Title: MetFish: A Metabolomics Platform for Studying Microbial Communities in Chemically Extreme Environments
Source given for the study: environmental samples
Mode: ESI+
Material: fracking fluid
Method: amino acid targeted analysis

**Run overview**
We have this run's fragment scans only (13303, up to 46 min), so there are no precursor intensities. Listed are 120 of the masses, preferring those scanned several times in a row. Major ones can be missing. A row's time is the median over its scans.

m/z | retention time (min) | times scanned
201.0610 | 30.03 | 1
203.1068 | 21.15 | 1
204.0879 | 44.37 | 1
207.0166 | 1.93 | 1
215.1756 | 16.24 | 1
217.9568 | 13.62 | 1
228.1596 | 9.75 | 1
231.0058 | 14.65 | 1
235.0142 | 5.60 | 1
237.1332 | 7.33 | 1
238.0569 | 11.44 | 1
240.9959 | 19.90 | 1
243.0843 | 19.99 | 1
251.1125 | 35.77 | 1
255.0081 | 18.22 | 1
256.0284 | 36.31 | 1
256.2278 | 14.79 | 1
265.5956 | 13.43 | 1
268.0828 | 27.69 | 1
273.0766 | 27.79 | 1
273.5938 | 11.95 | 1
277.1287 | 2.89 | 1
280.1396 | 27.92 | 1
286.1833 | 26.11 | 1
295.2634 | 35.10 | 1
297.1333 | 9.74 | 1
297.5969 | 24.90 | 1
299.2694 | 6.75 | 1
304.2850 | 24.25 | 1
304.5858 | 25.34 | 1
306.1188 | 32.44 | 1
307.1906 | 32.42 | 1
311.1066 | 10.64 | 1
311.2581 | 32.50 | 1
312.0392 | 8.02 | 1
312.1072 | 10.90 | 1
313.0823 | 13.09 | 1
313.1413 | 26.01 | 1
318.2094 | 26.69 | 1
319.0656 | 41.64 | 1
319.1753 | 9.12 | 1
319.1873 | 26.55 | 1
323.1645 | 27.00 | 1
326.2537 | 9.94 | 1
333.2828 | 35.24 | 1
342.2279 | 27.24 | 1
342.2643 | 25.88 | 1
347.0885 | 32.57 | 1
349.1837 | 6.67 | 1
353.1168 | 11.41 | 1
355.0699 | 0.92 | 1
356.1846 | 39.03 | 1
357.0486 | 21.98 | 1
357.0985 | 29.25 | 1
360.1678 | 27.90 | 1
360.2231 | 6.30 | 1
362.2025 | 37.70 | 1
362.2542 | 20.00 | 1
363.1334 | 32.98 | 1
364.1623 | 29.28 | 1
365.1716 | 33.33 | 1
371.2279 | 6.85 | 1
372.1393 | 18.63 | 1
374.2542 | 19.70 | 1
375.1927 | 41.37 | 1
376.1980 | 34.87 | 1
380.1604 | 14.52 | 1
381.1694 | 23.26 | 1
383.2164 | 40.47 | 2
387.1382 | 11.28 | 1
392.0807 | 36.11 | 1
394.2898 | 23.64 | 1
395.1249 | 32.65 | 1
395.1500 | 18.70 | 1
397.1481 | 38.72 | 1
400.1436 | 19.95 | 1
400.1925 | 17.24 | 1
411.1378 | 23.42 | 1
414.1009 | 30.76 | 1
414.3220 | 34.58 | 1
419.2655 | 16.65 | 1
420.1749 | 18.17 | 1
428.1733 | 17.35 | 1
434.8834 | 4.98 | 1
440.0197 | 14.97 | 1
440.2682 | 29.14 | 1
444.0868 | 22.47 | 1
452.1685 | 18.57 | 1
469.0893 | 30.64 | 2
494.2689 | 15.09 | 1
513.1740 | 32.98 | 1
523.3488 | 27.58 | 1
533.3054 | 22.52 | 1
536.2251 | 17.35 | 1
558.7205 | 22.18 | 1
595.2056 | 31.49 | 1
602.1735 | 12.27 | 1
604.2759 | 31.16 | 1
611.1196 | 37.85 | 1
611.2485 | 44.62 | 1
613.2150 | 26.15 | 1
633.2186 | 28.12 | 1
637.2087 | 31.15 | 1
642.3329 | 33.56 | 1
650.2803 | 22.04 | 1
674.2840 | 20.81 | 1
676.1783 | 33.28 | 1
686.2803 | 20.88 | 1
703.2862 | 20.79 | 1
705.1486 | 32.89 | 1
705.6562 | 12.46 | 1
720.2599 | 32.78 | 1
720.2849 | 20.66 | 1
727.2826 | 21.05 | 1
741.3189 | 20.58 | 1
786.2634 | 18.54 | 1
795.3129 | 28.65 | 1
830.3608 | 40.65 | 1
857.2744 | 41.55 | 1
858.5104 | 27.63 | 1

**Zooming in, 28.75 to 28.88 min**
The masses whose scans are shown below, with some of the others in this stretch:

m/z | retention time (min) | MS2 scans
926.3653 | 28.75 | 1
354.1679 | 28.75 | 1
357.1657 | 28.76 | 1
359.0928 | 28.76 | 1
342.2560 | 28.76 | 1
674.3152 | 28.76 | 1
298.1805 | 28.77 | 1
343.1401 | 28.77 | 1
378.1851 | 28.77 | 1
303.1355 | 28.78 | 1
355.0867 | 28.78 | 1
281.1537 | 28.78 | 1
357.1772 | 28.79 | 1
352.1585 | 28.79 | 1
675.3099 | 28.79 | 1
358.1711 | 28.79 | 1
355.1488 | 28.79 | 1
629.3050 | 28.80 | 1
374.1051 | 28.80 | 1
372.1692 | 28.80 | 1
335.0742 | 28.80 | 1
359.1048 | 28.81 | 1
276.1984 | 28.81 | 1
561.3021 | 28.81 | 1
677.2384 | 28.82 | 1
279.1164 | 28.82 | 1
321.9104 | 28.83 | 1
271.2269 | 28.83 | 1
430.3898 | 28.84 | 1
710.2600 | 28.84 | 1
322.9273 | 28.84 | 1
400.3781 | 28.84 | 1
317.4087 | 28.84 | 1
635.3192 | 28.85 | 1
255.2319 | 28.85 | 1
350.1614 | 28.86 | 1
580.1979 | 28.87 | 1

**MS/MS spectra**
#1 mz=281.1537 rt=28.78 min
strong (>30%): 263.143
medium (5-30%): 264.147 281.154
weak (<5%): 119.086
Composition C19H21O2+; not identified further.
Fragment ions: 263.143 C19H19O+ loss of H2O; 281.154 C19H21O2+ precursor

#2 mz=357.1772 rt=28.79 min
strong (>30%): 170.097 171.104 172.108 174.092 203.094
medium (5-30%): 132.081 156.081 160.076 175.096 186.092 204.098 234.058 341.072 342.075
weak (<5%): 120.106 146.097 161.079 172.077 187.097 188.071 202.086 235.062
Fragments with one fitting formula: 132.081 C9H10N+.

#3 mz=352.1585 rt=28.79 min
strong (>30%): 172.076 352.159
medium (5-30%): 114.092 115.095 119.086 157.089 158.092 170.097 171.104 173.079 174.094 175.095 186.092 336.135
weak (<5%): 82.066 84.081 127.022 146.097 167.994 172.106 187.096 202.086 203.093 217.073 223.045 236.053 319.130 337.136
Fragments with one fitting formula: 119.086 C9H11+, 114.092 C6H12NO+, 84.081 C5H10N+, 82.066 C5H8N+.

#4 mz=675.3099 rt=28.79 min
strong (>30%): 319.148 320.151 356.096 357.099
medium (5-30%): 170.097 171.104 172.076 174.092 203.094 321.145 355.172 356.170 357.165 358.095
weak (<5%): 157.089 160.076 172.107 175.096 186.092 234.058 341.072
Formula candidates: C29H47N4O14+ 0.13.

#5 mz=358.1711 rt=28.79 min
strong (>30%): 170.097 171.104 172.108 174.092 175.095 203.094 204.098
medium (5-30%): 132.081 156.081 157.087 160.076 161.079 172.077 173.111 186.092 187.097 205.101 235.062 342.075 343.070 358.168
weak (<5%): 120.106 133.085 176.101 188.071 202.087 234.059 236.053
Fragments with one fitting formula: 157.087 C8H13O3+, 156.081 C11H10N+, 132.081 C9H10N+.

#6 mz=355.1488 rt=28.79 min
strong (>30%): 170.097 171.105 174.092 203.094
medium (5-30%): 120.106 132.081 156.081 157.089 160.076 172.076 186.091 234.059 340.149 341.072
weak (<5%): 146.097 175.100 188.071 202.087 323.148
Fragments with one fitting formula: 132.081 C9H10N+. Formula candidates: C20H23N2O2S+ 0.10.

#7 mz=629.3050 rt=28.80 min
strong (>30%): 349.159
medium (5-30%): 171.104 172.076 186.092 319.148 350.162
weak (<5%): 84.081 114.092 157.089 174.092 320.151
Formula candidates: C31H46N2NaO10+ 0.09.

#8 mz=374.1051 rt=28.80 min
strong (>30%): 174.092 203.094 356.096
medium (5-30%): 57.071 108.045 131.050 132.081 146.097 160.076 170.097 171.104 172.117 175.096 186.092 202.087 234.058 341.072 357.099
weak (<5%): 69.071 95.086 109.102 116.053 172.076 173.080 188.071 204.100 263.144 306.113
Precursor loses H2O to 356.096. Fragments with one fitting formula: 146.097 C10H12N+, 132.081 C9H10N+, 108.045 C6H6NO+, 57.071 C4H9+.

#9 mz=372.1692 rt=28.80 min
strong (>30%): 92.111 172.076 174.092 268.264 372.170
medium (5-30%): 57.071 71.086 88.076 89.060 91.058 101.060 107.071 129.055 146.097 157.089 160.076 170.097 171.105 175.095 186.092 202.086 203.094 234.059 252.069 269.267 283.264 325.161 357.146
Fragments with one fitting formula: 146.097 C10H12N+, 129.055 C6H9O3+, 107.071 C4H11O3+, 101.060 C5H9O2+, 89.060 C4H9O2+, 88.076 C4H10NO+, 71.086 C5H11+, 57.071 C4H9+.

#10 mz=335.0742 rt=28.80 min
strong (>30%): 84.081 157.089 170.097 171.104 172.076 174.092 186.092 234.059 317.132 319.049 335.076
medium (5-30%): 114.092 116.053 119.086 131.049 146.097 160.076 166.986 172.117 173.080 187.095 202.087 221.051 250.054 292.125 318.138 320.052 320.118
Fragments with one fitting formula: 119.086 C9H11+, 114.092 C6H12NO+, 84.081 C5H10N+. Commonly read as 84.081 (lysine or pipecolate immonium), though other structures fit.

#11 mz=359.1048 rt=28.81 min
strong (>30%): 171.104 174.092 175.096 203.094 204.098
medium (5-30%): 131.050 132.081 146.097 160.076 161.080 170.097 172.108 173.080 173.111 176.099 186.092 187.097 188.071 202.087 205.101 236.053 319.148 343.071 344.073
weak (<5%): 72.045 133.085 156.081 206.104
Fragments with one fitting formula: 146.097 C10H12N+, 132.081 C9H10N+.

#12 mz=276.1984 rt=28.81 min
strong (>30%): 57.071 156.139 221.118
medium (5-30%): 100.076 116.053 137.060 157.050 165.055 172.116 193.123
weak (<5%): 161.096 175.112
Fragments with one fitting formula: 100.076 C5H10NO+, 57.071 C4H9+.

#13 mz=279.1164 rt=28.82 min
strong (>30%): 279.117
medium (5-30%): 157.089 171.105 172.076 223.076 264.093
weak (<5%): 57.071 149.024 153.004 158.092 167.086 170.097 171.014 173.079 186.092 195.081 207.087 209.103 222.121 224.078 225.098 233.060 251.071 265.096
Ion C14H19N2O2S+, likely [M+H]+ of C14H18N2O2S; structure open. Class: Naphthalenes.
Chance of each structure for C14H18N2O2S [M+H]+: 5-(dimethylamino)-N,N-dimethylnaphthalene-1-sulfonamide, CN(C)c1cccc2c(S(=O)(=O)N(C)C)cccc12 0.21; 5-(dimethylamino)-N-ethylnaphthalene-1-sulfonamide, CCNS(=O)(=O)c1cccc2c(N(C)C)cccc12 0.17; other 0.62
Fragment ions: 57.071 C4H9+; 157.089 C11H11N+•; 172.076 C11H10NO+ loss of C3H9NOS; 186.092 C12H12NO+ loss of C2H7NOS; 195.081 C14H11O+; 264.093 C13H16N2O2S+•; 279.117 C14H19N2O2S+ precursor

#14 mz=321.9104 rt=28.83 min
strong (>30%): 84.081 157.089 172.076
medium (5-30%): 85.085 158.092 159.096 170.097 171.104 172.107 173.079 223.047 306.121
Fragments with one fitting formula: 84.081 C5H10N+. Commonly read as 84.081 (lysine or pipecolate immonium), though other structures fit.

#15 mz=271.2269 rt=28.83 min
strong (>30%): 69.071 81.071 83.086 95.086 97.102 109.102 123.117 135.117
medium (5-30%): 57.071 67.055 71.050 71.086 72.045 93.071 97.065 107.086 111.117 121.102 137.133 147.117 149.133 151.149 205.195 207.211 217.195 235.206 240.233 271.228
Composition C16H31O3+; not identified further. Class: Fatty Acyls.
Fragment ions: 57.071 C4H9+; 67.055 C5H7+; 69.071 C5H9+; 71.050 C4H7O+; 71.086 C5H11+; 81.071 C6H9+ loss of C10H22O3; 83.086 C6H11+ loss of C10H20O3; 93.071 C7H9+; 95.086 C7H11+ loss of C9H20O3; 97.065 C6H9O+ loss of C10H22O2; 97.102 C7H13+ loss of C9H18O3; 107.086 C8H11+; 109.102 C8H13+ loss of C8H18O3; 111.117 C8H15+ loss of C8H16O3; 121.102 C9H13+; 123.117 C9H15+ loss of C7H16O3; 135.117 C10H15+; 137.133 C10H17+ loss of C6H14O3; 147.117 C11H15+; 149.133 C11H17+; 151.149 C11H19+ loss of C5H12O3; 205.195 C15H25+; 207.211 C15H27+ loss of CH2O2 + H2O; 217.195 C16H25+ loss of 3 H2O; 235.206 C16H27O+ loss of 2 H2O; 271.228 C16H31O3+ precursor

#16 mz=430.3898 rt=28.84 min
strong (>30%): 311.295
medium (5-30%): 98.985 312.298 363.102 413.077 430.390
Tentative composition C25H52NO4+.
Fragment ions: 311.295 C20H39O2+ loss of C5H13NO2; 430.390 C25H52NO4+ precursor

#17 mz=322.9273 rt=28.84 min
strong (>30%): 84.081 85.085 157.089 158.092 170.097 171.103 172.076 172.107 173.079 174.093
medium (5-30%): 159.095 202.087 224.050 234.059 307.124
Fragments with one fitting formula: 84.081 C5H10N+. Commonly read as 84.081 (lysine or pipecolate immonium), though other structures fit.

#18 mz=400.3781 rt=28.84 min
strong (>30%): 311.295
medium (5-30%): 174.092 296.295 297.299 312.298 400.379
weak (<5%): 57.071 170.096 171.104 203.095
Formula candidates: C24H50NO3+ 0.59. The first would be C24H49NO3 as [M+H]+. Under C24H50NO3+: fragment formulas: 311.295 C20H39O2+, 296.295 C19H38NO+.

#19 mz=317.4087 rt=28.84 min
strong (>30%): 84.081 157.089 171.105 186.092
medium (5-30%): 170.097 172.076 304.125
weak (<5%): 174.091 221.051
Fragments with one fitting formula: 84.081 C5H10N+. Commonly read as 84.081 (lysine or pipecolate immonium), though other structures fit.

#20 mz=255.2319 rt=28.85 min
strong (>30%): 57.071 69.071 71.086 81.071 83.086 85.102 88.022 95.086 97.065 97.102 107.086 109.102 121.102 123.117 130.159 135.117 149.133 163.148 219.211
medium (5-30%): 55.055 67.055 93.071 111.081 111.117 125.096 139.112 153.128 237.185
Composition C16H31O2+; not identified further. Class: Fatty Acyls.
Fragment ions: 55.055 C4H7+; 57.071 C4H9+ loss of C12H22O2; 67.055 C5H7+ loss of C11H24O2; 69.071 C5H9+ loss of C11H22O2; 71.086 C5H11+ loss of C11H20O2; 81.071 C6H9+ loss of C10H22O2; 83.086 C6H11+ loss of C10H20O2; 85.102 C6H13+ loss of C10H18O2; 93.071 C7H9+; 95.086 C7H11+ loss of C9H20O2; 97.065 C6H9O+ loss of C10H22O; 97.102 C7H13+ loss of C9H18O2; 107.086 C8H11+; 109.102 C8H13+ loss of C8H18O2; 111.081 C7H11O+ loss of C9H20O; 111.117 C8H15+ loss of C8H16O2; 121.102 C9H13+; 123.117 C9H15+ loss of C7H16O2; 125.096 C8H13O+ loss of C8H18O; 135.117 C10H15+; 139.112 C9H15O+ loss of C7H16O; 153.128 C10H17O+ loss of C6H14O; 219.211 C16H27+ loss of 2 H2O

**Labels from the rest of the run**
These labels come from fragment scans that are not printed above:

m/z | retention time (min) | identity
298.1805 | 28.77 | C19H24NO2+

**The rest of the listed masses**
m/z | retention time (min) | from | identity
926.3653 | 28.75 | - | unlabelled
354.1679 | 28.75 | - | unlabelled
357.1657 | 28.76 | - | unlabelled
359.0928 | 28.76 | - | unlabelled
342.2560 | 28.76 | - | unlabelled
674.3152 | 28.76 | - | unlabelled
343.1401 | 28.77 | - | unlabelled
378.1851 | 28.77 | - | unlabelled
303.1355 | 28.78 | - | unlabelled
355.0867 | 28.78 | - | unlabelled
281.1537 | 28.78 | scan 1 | C19H21O2+
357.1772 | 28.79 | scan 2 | unlabelled
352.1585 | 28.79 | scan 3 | unlabelled
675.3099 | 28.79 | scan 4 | unlabelled
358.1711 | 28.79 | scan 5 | unlabelled
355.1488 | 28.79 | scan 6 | unlabelled
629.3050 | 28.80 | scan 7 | unlabelled
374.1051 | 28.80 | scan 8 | unlabelled
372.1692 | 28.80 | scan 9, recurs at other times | unlabelled (perhaps background, or a peak's tail)
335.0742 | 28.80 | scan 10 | unlabelled
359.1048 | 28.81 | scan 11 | unlabelled
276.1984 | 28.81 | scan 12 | unlabelled
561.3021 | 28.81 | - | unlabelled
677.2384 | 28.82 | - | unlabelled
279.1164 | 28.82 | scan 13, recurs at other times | probably C14H18N2O2S [M+H]+ (perhaps background, or a peak's tail)
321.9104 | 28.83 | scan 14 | unlabelled
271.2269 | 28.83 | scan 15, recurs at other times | C16H31O3+ (perhaps background, or a peak's tail)
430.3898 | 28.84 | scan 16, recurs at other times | tentatively C25H52NO4+ (perhaps background, or a peak's tail)
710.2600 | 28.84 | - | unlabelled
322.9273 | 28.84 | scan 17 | unlabelled
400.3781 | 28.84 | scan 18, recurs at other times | unlabelled (perhaps background, or a peak's tail)
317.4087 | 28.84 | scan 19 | unlabelled
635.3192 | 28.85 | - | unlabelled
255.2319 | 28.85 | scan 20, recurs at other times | C16H31O2+ (perhaps background, or a peak's tail)
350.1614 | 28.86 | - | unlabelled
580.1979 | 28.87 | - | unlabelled